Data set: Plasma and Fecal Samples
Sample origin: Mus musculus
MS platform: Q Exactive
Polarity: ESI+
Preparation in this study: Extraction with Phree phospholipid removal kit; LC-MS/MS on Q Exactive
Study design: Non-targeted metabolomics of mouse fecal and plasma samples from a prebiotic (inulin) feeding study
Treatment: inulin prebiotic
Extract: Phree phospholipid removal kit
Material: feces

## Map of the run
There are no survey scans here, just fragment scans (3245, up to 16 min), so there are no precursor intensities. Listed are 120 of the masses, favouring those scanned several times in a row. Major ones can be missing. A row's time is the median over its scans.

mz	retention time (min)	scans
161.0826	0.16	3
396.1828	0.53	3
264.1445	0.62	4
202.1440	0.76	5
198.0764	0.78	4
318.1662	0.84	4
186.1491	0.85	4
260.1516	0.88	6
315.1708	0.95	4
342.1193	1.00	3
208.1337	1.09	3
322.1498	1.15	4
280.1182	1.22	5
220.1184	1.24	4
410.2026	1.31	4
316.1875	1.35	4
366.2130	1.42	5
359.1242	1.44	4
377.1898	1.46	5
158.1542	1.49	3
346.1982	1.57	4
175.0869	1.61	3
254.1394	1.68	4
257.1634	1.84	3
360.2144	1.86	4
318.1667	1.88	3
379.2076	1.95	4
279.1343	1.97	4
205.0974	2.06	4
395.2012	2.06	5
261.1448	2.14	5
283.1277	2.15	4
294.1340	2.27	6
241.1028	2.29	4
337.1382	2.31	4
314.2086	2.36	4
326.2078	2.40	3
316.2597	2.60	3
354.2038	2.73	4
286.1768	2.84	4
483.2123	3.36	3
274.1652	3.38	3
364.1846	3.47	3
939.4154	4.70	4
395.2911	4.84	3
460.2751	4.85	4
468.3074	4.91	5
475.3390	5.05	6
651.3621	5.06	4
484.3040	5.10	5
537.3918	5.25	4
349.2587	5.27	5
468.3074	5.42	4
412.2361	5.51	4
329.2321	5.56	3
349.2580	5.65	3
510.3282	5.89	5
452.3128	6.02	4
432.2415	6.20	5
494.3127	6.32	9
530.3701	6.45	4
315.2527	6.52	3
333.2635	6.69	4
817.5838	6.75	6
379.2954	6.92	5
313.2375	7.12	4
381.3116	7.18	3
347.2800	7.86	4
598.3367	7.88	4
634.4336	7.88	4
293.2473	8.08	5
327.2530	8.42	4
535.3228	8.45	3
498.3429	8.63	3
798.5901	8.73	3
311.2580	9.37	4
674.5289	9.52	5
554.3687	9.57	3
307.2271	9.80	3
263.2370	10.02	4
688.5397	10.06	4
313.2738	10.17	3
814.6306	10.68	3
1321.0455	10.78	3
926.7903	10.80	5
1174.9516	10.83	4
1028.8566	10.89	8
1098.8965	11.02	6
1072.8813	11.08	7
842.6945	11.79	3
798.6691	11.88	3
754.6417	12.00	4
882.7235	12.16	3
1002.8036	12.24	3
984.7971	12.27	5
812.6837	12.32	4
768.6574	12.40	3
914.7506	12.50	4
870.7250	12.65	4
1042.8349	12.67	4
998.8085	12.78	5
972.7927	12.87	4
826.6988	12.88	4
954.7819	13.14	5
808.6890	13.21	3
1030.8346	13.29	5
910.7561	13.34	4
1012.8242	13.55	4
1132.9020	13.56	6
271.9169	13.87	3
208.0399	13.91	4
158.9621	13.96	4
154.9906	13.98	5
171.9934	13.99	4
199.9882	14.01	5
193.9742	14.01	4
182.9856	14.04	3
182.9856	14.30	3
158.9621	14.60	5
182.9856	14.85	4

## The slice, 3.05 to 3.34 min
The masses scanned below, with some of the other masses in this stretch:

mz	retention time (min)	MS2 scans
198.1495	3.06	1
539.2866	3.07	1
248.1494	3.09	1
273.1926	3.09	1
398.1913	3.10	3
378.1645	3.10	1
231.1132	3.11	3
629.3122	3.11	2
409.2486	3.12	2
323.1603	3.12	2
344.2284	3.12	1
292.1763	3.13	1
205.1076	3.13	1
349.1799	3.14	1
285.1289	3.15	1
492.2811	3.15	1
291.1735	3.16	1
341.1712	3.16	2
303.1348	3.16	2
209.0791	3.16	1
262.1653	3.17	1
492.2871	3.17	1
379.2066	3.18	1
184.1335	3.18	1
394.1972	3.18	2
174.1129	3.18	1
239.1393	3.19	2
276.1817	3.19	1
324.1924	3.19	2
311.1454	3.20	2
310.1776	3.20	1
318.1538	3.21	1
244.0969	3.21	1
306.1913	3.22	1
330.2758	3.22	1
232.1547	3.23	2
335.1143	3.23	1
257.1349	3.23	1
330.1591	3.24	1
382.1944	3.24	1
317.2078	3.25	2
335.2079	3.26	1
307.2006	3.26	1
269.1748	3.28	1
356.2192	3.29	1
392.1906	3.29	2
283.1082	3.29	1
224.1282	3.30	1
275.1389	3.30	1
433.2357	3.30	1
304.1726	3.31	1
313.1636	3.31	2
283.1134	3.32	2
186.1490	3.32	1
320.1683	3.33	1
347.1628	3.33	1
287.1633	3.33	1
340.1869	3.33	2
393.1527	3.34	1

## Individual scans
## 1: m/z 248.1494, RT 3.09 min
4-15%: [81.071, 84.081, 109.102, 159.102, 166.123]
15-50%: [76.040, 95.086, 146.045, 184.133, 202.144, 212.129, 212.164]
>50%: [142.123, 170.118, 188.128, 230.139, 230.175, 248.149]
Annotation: Ion C11H22NO5+, likely [M+H]+ of C11H21NO5; structure open. (p = 0.97).
Candidates for C11H21NO5 [M+H]+, with the chance of each:
  CCCCCC(O)C(CC(=O)O)NCC(=O)O (in silico) (0.12)
  CCCCC(O)CC(CC(=O)O)NCC(=O)O (in silico) (0.03)
  something else (0.85)
Annotated peaks:
  76.040 C2H6NO2+
  81.071 C6H9+
  84.081 C5H10N+
  95.086 C7H11+
  109.102 C8H13+
  142.123 C8H16NO+
  146.045 C5H8NO4+
  159.102 C8H15O3+ (loss of C3H7NO2)
  166.123 C10H16NO+
  170.118 C9H16NO2+ (loss of C2H6O3)
  184.133 C10H18NO2+ (loss of CH2O2 + H2O)
  188.128 C9H18NO3+ (loss of C2H4O2)
  202.144 C10H20NO3+ (loss of CH2O2)
  212.129 C11H18NO3+ (loss of 2 H2O)
  230.139 C11H20NO4+ (loss of H2O)
  248.149 C11H22NO5+ precursor

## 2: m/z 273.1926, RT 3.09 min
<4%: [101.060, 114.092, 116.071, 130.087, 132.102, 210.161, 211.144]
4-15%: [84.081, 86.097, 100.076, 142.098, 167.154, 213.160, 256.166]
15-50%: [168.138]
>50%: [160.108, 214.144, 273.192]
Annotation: Ion C12H25N4O3+, likely [M+H]+ of C12H24N4O3; structure open. (p = 0.97).
Candidates for C12H24N4O3 [M+H]+, with the chance of each:
  CCC(C)C(NC(=O)CCCCNC(=N)N)C(=O)O (in silico) (0.18)
  CC(C)CC(NC(=O)CCCCNC(=N)N)C(=O)O (in silico) (0.04)
  something else (0.78)
Annotated peaks:
  84.081 C5H10N+
  86.097 C5H12N+
  100.076 C5H10NO+
  132.102 C6H14NO2+
  142.098 C6H12N3O+
  160.108 C6H14N3O2+
  167.154 C10H19N2+
  168.138 C10H18NO+
  210.161 C11H20N3O+ (loss of CH5NO2)
  213.160 C11H21N2O2+ (loss of CH4N2O)
  214.144 C11H20NO3+ (loss of CH5N3)
  256.166 C12H22N3O3+ (loss of NH3)
  273.192 C12H25N4O3+ precursor

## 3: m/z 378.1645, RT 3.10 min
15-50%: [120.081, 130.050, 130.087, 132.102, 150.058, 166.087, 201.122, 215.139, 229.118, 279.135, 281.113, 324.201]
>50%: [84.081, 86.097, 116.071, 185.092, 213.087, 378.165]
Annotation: Best ion formula, uncertain: C18H24N3O6+. (p = 0.59).
Candidates for C18H23N3O6 [M+H]+, with the chance of each:
  Pro-Asp-Phe, O=C(O)CC(NC(=O)C1CCCN1)C(=O)NC(Cc1ccccc1)C(=O)O (0.41)
  something else (0.59)
Annotated peaks:
  84.081 C5H10N+
  86.097 C5H12N+
  116.071 C5H10NO2+
  120.081 C8H10N+
  130.050 C5H8NO3+
  130.087 C6H12NO2+
  132.102 C6H14NO2+
  166.087 C9H12NO2+
  185.092 C8H13N2O3+
  213.087 C9H13N2O4+
  215.139 C10H19N2O3+
  229.118 C10H17N2O4+
  279.135 C14H19N2O4+ (loss of C4H5NO2)
  281.113 C13H17N2O5+ (loss of C5H7NO)
  378.165 C18H24N3O6+ precursor

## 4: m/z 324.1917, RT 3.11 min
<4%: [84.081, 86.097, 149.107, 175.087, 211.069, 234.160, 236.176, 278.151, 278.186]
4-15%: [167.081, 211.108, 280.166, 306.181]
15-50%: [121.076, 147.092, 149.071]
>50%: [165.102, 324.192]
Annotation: Ion C16H26N3O4+, likely [M+H]+ of C16H25N3O4; structure open. (p = 0.80).
Annotated peaks:
  86.097 C5H12N+
  121.076 C7H9N2+
  147.092 C9H11N2+
  149.071 C8H9N2O+
  149.107 C9H13N2+
  165.102 C9H13N2O+
  167.081 C8H11N2O2+
  211.108 C10H15N2O3+
  234.160 C13H20N3O+ (loss of C3H6O3)
  278.186 C15H24N3O2+ (loss of CH2O2)
  280.166 C14H22N3O3+ (loss of C2H4O)
  306.181 C16H24N3O3+ (loss of H2O)
  324.192 C16H26N3O4+ precursor

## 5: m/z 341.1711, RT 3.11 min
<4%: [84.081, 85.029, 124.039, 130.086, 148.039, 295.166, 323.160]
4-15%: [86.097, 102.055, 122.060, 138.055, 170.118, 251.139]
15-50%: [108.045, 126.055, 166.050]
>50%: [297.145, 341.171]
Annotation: Best ion formula, uncertain: C16H25N2O6+. May be an in-source fragment. (p = 0.84).
Annotated peaks:
  86.097 C5H12N+
  102.055 C4H8NO2+
  108.045 C6H6NO+
  122.060 C7H8NO+
  126.055 C6H8NO2+
  138.055 C7H8NO2+
  166.050 C8H8NO3+
  170.118 C9H16NO2+
  251.139 C13H19N2O3+ (loss of C3H6O3)
  297.145 C14H21N2O5+ (loss of C2H4O)
  341.171 C16H25N2O6+ precursor

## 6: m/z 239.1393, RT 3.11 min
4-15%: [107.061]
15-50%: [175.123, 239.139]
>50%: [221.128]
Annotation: Ion C12H19N2O3+, likely [M+H]+ of C12H18N2O3; structure open. (p = 0.96).
Annotated peaks:
  107.061 C6H7N2+
  175.123 C11H15N2+ (loss of CH2O2 + H2O)
  221.128 C12H17N2O2+ (loss of H2O)
  239.139 C12H19N2O3+ precursor

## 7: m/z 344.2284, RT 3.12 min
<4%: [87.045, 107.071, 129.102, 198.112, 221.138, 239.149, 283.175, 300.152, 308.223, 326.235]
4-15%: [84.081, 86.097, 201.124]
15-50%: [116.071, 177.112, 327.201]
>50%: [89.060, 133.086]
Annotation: Ion formula C14H34NO8+; adduct and structure open. (p = 1.00).
Annotated peaks:
  89.060 C4H9O2+
  133.086 C6H13O3+
  177.112 C8H17O4+
  327.201 C14H31O8+ (loss of NH3)

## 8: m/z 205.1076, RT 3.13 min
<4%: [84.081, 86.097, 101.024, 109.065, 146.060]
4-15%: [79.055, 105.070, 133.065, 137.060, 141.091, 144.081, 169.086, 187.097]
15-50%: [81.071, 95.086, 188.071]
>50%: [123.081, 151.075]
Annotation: Ion C9H17O5+, likely [M+H]+ of C9H16O5; structure open. (p = 0.98).
Candidates for C9H16O5 [M+H]+, with the chance of each:
  4-hydroxynonanedioic acid, O=C(O)CCCCC(O)CCC(=O)O (0.15)
  3-hydroxynonanedioic acid, O=C(O)CCCCCC(O)CC(=O)O (in silico) (0.08)
  2-hydroxynonanedioic acid, O=C(O)CCCCCCC(O)C(=O)O (0.07)
  something else (0.70)
Annotated peaks:
  79.055 C6H7+
  81.071 C6H9+
  95.086 C7H11+
  105.070 C8H9+
  123.081 C8H11O+
  133.065 C9H9O+
  137.060 C8H9O2+
  141.091 C8H13O2+ (loss of CH2O2 + H2O)
  151.075 C9H11O2+ (loss of 3 H2O)
  169.086 C9H13O3+ (loss of 2 H2O)
  187.097 C9H15O4+ (loss of H2O)

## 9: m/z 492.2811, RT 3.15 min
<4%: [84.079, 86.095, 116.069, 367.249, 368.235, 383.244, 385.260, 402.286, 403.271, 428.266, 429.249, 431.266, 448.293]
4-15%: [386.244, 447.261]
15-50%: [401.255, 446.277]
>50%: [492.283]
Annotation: Ion C24H38N5O6+, likely [M+H]+ of C24H37N5O6; structure open. (p = 0.71).
Candidates for C24H37N5O6 [M+H]+, with the chance of each:
  O=COCN1CCCN2CCN(CC(=O)O)CCCN(CC1)CC(Cc1ccc([N+](=O)[O-])cc1)C2 (0.35)
  something else (0.65)
Annotated peaks:
  368.235 C22H30N3O2+
  386.244 C22H32N3O3+
  401.255 C22H33N4O3+ (loss of C2H5NO3)
  402.286 C22H36N5O2+ (loss of C2H2O4)
  403.271 C22H35N4O3+ (loss of C2H3NO3)
  428.266 C23H34N5O3+ (loss of CH2O2 + H2O)
  429.249 C23H33N4O4+ (loss of CH5NO2)
  431.266 C23H35N4O4+ (loss of CH3NO2)
  446.277 C23H36N5O4+ (loss of CH2O2)
  447.261 C23H35N4O5+ (loss of CH3NO)
  448.293 C23H38N5O4+ (loss of CO2)
  492.283 C24H38N5O6+ precursor

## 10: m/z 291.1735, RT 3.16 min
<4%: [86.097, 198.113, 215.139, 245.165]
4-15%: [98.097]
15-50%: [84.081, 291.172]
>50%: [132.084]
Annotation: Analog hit: Met-Leu | CSCCC(N)C(=O)NC(CC(C)C)C(=O)O | [M+H]+ | delta +28.0313 | +C2H4. Likely C13H26N2O3S, observed as [M+H]+. The link is tentative.
Annotated peaks:
  84.081 C5H10N+
  86.097 C5H12N+
  98.097 C6H12N+
  132.084 C6H14NS+
  198.113 C10H16NO3+
  215.139 C10H19N2O3+ (loss of C3H8S)
  291.172 C13H27N2O3S+ precursor

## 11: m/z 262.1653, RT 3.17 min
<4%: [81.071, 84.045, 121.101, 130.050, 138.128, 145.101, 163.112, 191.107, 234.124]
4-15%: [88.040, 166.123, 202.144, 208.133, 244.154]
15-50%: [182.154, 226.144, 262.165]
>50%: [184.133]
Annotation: Ion formula C12H24NO5+; adduct and structure open. (p = 1.00).
Annotated peaks:
  88.040 C3H6NO2+
  166.123 C10H16NO+
  182.154 C11H20NO+ (loss of CH4O4)
  184.133 C10H18NO2+ (loss of C2H6O3)
  202.144 C10H20NO3+ (loss of C2H4O2)
  208.133 C12H18NO2+ (loss of 3 H2O)
  226.144 C12H20NO3+ (loss of 2 H2O)
  244.154 C12H22NO4+ (loss of H2O)
  262.165 C12H24NO5+ precursor

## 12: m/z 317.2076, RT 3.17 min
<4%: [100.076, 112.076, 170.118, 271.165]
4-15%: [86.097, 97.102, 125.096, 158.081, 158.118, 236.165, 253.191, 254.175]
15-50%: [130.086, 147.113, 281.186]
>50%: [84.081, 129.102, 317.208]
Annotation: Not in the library, but it fragments like Lys-C8:0 (CCCCCCCC(=O)NC(CCCCN)C(=O)O) offset by +43.9898 = +CO2. So [M+H]+ of C15H28N2O5. The link is tentative.
Annotated peaks:
  84.081 C5H10N+
  112.076 C6H10NO+
  129.102 C6H13N2O+
  130.086 C6H12NO2+
  147.113 C6H15N2O2+
  254.175 C14H24NO3+ (loss of CH5NO2)
  317.208 C15H29N2O5+ precursor

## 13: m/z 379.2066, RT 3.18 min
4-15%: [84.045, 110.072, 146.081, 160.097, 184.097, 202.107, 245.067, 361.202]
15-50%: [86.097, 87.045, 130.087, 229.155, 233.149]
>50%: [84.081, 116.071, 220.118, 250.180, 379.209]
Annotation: Losses from the precursor: C6H10O4 to 233.149. By mass alone: 160.097 C7H14NO3+, 146.081 C6H12NO3+, 130.087 C6H12NO2+, 116.071 C5H10NO2+, 87.045 C4H7O2+, 86.097 C5H12N+, 84.081 C5H10N+, 84.045 C4H6NO+. Possible markers: 86.097 (leucine or isoleucine immonium), 84.081 (lysine or pipecolate immonium). Formula candidates: C16H31N2O8+ 0.10. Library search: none.

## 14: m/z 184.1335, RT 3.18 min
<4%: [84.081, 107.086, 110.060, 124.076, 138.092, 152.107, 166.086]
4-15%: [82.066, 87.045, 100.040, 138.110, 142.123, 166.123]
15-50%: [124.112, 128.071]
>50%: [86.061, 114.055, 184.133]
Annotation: Ion formula C10H18NO2+; adduct and structure open. (p = 0.99).
Annotated peaks:
  82.066 C5H8N+
  86.061 C4H8NO+ (loss of C6H10O)
  87.045 C4H7O2+ (loss of C6H11N)
  100.040 C4H6NO2+ (loss of C6H12)
  114.055 C5H8NO2+ (loss of C5H10)
  124.112 C8H14N+ (loss of C2H4O2)
  128.071 C6H10NO2+ (loss of C4H8)
  142.123 C8H16NO+ (loss of C2H2O)
  166.123 C10H16NO+ (loss of H2O)
  184.133 C10H18NO2+ precursor

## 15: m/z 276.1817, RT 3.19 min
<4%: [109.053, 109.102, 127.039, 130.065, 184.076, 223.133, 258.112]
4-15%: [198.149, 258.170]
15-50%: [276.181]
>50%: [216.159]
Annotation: Ion C13H26NO5+, likely [M+H]+ of C13H25NO5; structure open. (p = 0.94).
Annotated peaks:
  198.149 C11H20NO2+ (loss of C2H6O3)
  216.159 C11H22NO3+ (loss of C2H4O2)
  258.170 C13H24NO4+ (loss of H2O)
  276.181 C13H26NO5+ precursor

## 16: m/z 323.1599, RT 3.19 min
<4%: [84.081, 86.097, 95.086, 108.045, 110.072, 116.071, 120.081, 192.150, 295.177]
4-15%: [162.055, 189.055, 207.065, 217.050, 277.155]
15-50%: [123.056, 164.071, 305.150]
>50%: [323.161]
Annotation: Best ion formula, uncertain: C16H23N2O5+. (p = 0.74).
Annotated peaks:
  84.081 C5H10N+
  86.097 C5H12N+
  95.086 C7H11+
  108.045 C6H6NO+
  116.071 C5H10NO2+
  120.081 C8H10N+
  123.056 C6H7N2O+
  162.055 C9H8NO2+
  164.071 C9H10NO2+
  189.055 C11H9O3+
  207.065 C11H11O4+
  277.155 C15H21N2O3+ (loss of CH2O2)
  305.150 C16H21N2O4+ (loss of H2O)
  323.161 C16H23N2O5+ precursor

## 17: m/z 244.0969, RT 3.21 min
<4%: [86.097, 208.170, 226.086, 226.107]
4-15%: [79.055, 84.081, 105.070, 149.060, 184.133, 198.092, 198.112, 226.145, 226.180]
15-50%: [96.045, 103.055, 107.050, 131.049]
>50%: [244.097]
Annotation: Ion formula C14H14NO3+; adduct and structure open. (p = 0.94).
Annotated peaks:
  79.055 C6H7+
  96.045 C5H6NO+
  103.055 C8H7+
  105.070 C8H9+
  107.050 C7H7O+
  131.049 C9H7O+
  149.060 C9H9O2+ (loss of C5H5NO)
  198.092 C13H12NO+ (loss of CH2O2)
  226.086 C14H12NO2+ (loss of H2O)
  244.097 C14H14NO3+ precursor

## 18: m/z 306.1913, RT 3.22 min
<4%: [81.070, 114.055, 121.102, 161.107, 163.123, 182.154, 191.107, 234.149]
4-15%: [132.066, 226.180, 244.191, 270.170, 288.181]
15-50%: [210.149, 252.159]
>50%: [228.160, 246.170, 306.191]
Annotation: Ion C14H28NO6+, likely [M+H]+ of C14H27NO6; structure open. (p = 0.97).
Annotated peaks:
  114.055 C5H8NO2+
  132.066 C5H10NO3+
  210.149 C12H20NO2+
  226.180 C13H24NO2+ (loss of CH4O4)
  228.160 C12H22NO3+ (loss of C2H6O3)
  244.191 C13H26NO3+ (loss of CH2O3)
  246.170 C12H24NO4+ (loss of C2H4O2)
  252.159 C14H22NO3+ (loss of 3 H2O)
  270.170 C14H24NO4+ (loss of 2 H2O)
  288.181 C14H26NO5+ (loss of H2O)
  306.191 C14H28NO6+ precursor

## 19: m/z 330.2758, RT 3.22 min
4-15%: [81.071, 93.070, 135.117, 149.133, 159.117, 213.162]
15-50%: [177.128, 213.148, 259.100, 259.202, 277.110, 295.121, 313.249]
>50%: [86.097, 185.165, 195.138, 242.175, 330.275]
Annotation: Ion C17H36N3O3+, likely [M+H]+ of C17H35N3O3; structure open. A better scan would help confirm this. (p = 0.72).
Candidates for C17H35N3O3 [M+H]+, with the chance of each:
  NCCCCNCCCNC(=O)CCCCCCCCC(=O)O (in silico) (0.09)
  NCCCNCCCCNC(=O)CCCCCCCCC(=O)O (in silico) (0.06)
  something else (0.85)
Annotated peaks:
  81.071 C6H9+
  86.097 C5H12N+
  93.070 C7H9+
  135.117 C10H15+
  149.133 C11H17+
  159.117 C12H15+
  177.128 C12H17O+
  185.165 C10H21N2O+
  213.148 C12H21O3+
  242.175 C13H24NO3+ (loss of C4H12N2)
  259.202 C13H27N2O3+ (loss of C4H9N)
  313.249 C17H33N2O3+ (loss of NH3)
  330.275 C17H36N3O3+ precursor

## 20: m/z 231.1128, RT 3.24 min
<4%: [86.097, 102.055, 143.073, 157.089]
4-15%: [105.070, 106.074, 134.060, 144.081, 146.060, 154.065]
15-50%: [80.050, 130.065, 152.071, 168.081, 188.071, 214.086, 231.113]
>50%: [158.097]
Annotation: Formula C13H14N2O2, ion [M+H]+. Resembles Tetrahydroharman-3-carboxylic acid (C1(C(=O)O)Cc2c([nH]c3ccccc23)C(C)N1) but not peak for peak; possibly an isomer.
Annotated peaks:
  102.055 C4H8NO2+
  130.065 C9H8N+
  144.081 C10H10N+ (loss of C3H5NO2)
  146.060 C9H8NO+ (loss of C4H7NO)
  154.065 C11H8N+ (loss of C2H7NO2)
  158.097 C11H12N+ (loss of C2H3NO2)
  168.081 C12H10N+ (loss of CH5NO2)
  188.071 C11H10NO2+ (loss of C2H5N)
  214.086 C13H12NO2+ (loss of NH3)
  231.113 C13H15N2O2+ precursor

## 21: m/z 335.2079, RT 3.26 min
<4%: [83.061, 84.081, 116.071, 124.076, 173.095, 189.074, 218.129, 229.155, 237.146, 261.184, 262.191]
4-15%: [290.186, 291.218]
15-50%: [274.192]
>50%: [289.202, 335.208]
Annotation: Losses from the precursor: CH2O2 to 289.202. Formula candidates: C17H27N4O3+ 0.78; C16H31O7+ 0.20. Top candidate: [M+H]+ of C17H26N4O3. Under C17H27N4O3+: fragment formulas: 291.218 C16H27N4O+, 290.186 C16H24N3O2+, 289.202 C16H25N4O+, 274.192 C16H24N3O+, 262.191 C15H24N3O+. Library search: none.

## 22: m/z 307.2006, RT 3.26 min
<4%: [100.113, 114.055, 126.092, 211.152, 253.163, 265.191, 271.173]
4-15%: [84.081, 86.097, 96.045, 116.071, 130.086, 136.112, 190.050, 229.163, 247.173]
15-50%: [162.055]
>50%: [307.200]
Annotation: Losses from the precursor: C2H2O to 265.191. Formula candidates: C17H27N2O3+ 0.63. Top candidate: [M+H]+ of C17H26N2O3. Under C17H27N2O3+: fragments: 265.191 C15H25N2O2+, 162.055 C9H8NO2+, 136.112 C9H14N+, 130.086 C6H12NO2+, 126.092 C7H12NO+, 116.071 C5H10NO2+, 114.055 C5H8NO2+, 100.113 C6H14N+, 96.045 C5H6NO+, 86.097 C5H12N+, 84.081 C5H10N+. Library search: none.

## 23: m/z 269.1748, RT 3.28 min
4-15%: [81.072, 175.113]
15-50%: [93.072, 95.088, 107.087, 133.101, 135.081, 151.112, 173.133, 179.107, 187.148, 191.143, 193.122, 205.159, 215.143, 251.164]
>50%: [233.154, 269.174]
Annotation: Ion C15H25O4+, likely [M+H]+ of C15H24O4; structure open. (p = 0.89).
Candidates for C15H24O4 [M+H]+, with the chance of each:
  Deoxydihydro-artemisinin, CC1CCC2C(C)C(O)OC3OC4(C)CCC1C32O4 (0.07)
  CC1CCC2C(C)COC3OC4(C)CCC1C32OO4 (0.03)
  something else (0.90)
Annotated peaks:
  133.101 C10H13+
  135.081 C9H11O+
  151.112 C10H15O+
  173.133 C13H17+
  175.113 C12H15O+
  179.107 C11H15O2+ (loss of C4H10O2)
  187.148 C14H19+
  191.143 C13H19O+ (loss of C2H6O3)
  193.122 C12H17O2+ (loss of C3H8O2)
  205.159 C14H21O+ (loss of CH2O2 + H2O)
  215.143 C15H19O+ (loss of 3 H2O)
  233.154 C15H21O2+ (loss of 2 H2O)
  251.164 C15H23O3+ (loss of H2O)
  269.174 C15H25O4+ precursor

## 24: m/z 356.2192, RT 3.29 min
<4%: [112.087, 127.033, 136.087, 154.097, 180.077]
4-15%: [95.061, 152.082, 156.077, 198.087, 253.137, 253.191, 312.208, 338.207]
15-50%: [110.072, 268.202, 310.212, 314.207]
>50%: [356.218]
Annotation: Best ion formula, uncertain: C17H30N3O5+. (p = 0.60).
Candidates for C17H29N3O5 [M+H]+, with the chance of each:
  N(alpha)-acetyl-N(tele)-(1,4-dihydroxynonan-3-yl)-histidine, CCCCCC(O)C(CCO)n1cnc(CC(NC(C)=O)C(=O)O)c1 (0.41)
  something else (0.59)
Annotated peaks:
  95.061 C5H7N2+
  110.072 C5H8N3+
  112.087 C5H10N3+
  136.087 C7H10N3+
  152.082 C7H10N3O+
  154.097 C7H12N3O+
  156.077 C6H10N3O2+
  180.077 C8H10N3O2+
  198.087 C8H12N3O3+
  253.191 C14H25N2O2+
  268.202 C14H26N3O2+ (loss of C3H4O3)
  310.212 C16H28N3O3+ (loss of CH2O2)
  314.207 C15H28N3O4+ (loss of C2H2O)
  338.207 C17H28N3O4+ (loss of H2O)
  356.218 C17H30N3O5+ precursor

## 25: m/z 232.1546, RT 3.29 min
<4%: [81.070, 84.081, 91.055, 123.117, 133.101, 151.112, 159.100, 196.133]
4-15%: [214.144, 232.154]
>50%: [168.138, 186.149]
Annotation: Ion formula C11H22NO4+; adduct and structure open. (p = 1.00). Class: Carboxylic acids and derivatives.
Annotated peaks:
  168.138 C10H18NO+ (loss of CH2O2 + H2O)
  186.149 C10H20NO2+ (loss of CH2O2)
  214.144 C11H20NO3+ (loss of H2O)
  232.154 C11H22NO4+ precursor

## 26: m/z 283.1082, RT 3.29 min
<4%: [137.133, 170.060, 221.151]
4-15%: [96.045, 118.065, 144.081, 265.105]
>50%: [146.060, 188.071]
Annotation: Ion formula C16H15N2O3+; adduct and structure open. (p = 0.94).
Candidates for C16H15N2O3 [M]+, with the chance of each:
  O=C(O)C(Cc1c[nH]c2ccccc12)[n+]1cccc(O)c1 (in silico) (0.23)
  something else (0.77)
Annotated peaks:
  96.045 C5H6NO+
  118.065 C8H8N+
  144.081 C10H10N+
  146.060 C9H8NO+
  188.071 C11H10NO2+ (loss of C5H5NO)

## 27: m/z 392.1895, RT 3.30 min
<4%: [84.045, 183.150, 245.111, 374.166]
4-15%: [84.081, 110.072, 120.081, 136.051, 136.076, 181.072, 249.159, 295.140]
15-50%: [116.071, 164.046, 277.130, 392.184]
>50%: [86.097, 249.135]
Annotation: By mass alone: 136.076 C8H10NO+, 120.081 C8H10N+, 116.071 C5H10NO2+, 86.097 C5H12N+, 84.081 C5H10N+. Possible markers: 86.097 (leucine or isoleucine immonium). No confident formula. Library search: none.

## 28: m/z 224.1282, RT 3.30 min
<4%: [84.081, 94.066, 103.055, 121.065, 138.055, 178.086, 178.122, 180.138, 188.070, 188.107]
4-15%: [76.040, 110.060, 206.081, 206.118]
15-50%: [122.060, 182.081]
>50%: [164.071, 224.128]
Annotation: Ion formula C12H18NO3+; adduct and structure open. (p = 0.99).
Annotated peaks:
  76.040 C2H6NO2+
  110.060 C6H8NO+
  121.065 C8H9O+
  122.060 C7H8NO+
  164.071 C9H10NO2+ (loss of C3H8O)
  178.086 C10H12NO2+ (loss of C2H6O)
  182.081 C9H12NO3+ (loss of C3H6)
  206.118 C12H16NO2+ (loss of H2O)
  224.128 C12H18NO3+ precursor

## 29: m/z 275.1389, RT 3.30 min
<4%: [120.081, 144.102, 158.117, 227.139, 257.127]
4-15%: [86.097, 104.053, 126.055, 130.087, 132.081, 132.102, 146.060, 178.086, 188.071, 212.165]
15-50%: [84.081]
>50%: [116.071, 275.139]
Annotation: Ion C15H19N2O3+, likely [M+H]+ of C15H18N2O3; structure open. A better scan would help confirm this. (p = 0.76).
Annotated peaks:
  84.081 C5H10N+
  86.097 C5H12N+
  116.071 C5H10NO2+
  120.081 C8H10N+
  126.055 C6H8NO2+
  130.087 C6H12NO2+
  132.081 C9H10N+
  132.102 C6H14NO2+
  144.102 C7H14NO2+
  146.060 C9H8NO+
  178.086 C10H12NO2+ (loss of C5H7NO)
  188.071 C11H10NO2+ (loss of C4H9NO)
  275.139 C15H19N2O3+ precursor

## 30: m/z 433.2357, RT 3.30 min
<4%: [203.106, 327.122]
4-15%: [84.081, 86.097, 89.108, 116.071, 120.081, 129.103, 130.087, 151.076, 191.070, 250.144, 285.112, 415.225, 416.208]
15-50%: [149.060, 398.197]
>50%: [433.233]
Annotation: Losses from the precursor: H2O to 415.225. By mass alone: 130.087 C6H12NO2+, 129.103 C6H13N2O+, 120.081 C8H10N+, 116.071 C5H10NO2+, 89.108 C4H13N2+, 86.097 C5H12N+, 84.081 C5H10N+. Possible markers: 86.097 (leucine or isoleucine immonium), 84.081 (lysine or pipecolate immonium). Formula candidates: C23H33N2O6+ 0.30; C24H29N6O2+ 0.08. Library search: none.

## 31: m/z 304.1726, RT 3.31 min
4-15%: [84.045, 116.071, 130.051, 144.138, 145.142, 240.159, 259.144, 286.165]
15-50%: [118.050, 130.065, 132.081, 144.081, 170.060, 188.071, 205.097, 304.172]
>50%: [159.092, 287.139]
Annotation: By mass alone: 144.081 C10H10N+, 132.081 C9H10N+, 130.065 C9H8N+, 84.045 C4H6NO+. Possible markers: 130.065 (indole methylene). No confident formula. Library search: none.

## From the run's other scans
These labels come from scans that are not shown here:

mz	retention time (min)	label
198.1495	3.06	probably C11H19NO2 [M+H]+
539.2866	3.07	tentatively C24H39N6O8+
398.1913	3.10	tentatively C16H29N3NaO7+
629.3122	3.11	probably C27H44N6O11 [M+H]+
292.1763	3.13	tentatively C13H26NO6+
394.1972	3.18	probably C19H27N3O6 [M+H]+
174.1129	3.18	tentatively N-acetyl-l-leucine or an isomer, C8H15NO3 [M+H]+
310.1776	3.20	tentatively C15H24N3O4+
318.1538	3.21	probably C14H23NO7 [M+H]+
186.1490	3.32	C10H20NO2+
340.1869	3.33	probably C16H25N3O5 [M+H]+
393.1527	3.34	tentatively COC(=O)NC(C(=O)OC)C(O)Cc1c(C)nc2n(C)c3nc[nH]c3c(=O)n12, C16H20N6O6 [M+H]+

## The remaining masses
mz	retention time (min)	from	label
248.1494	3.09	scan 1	probably C11H21NO5 [M+H]+
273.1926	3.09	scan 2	probably C12H24N4O3 [M+H]+
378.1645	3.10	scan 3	tentatively C18H24N3O6+
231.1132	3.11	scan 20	tentatively Tetrahydroharman-3-carboxylic acid or an isomer, C13H14N2O2 [M+H]+
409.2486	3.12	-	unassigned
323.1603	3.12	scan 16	tentatively C16H23N2O5+
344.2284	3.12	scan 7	C14H34NO8+
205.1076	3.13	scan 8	probably C9H16O5 [M+H]+
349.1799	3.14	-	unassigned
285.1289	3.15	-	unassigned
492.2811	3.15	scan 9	probably C24H37N5O6 [M+H]+
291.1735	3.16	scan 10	probably C13H26N2O3S [M+H]+
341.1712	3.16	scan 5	tentatively C16H25N2O6+
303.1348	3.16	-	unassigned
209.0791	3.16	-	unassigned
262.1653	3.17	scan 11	C12H24NO5+
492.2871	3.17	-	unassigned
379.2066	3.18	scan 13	unassigned
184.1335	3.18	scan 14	C10H18NO2+
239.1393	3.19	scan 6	probably C12H18N2O3 [M+H]+
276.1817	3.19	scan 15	probably C13H25NO5 [M+H]+
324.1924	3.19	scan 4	probably C16H25N3O4 [M+H]+
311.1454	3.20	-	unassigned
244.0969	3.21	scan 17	C14H14NO3+
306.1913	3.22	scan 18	probably C14H27NO6 [M+H]+
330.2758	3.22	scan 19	probably C17H35N3O3 [M+H]+
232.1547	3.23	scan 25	C11H22NO4+
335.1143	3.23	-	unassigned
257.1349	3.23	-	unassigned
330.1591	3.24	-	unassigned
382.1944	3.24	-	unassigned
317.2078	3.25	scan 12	probably C15H28N2O5 [M+H]+
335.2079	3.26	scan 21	unassigned
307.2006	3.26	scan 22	unassigned
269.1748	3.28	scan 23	probably C15H24O4 [M+H]+
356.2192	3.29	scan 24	tentatively C17H30N3O5+
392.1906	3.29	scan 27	unassigned
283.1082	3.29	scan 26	C16H15N2O3+
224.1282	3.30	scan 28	C12H18NO3+
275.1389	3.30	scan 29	probably C15H18N2O3 [M+H]+
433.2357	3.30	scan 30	unassigned
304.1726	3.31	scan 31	unassigned
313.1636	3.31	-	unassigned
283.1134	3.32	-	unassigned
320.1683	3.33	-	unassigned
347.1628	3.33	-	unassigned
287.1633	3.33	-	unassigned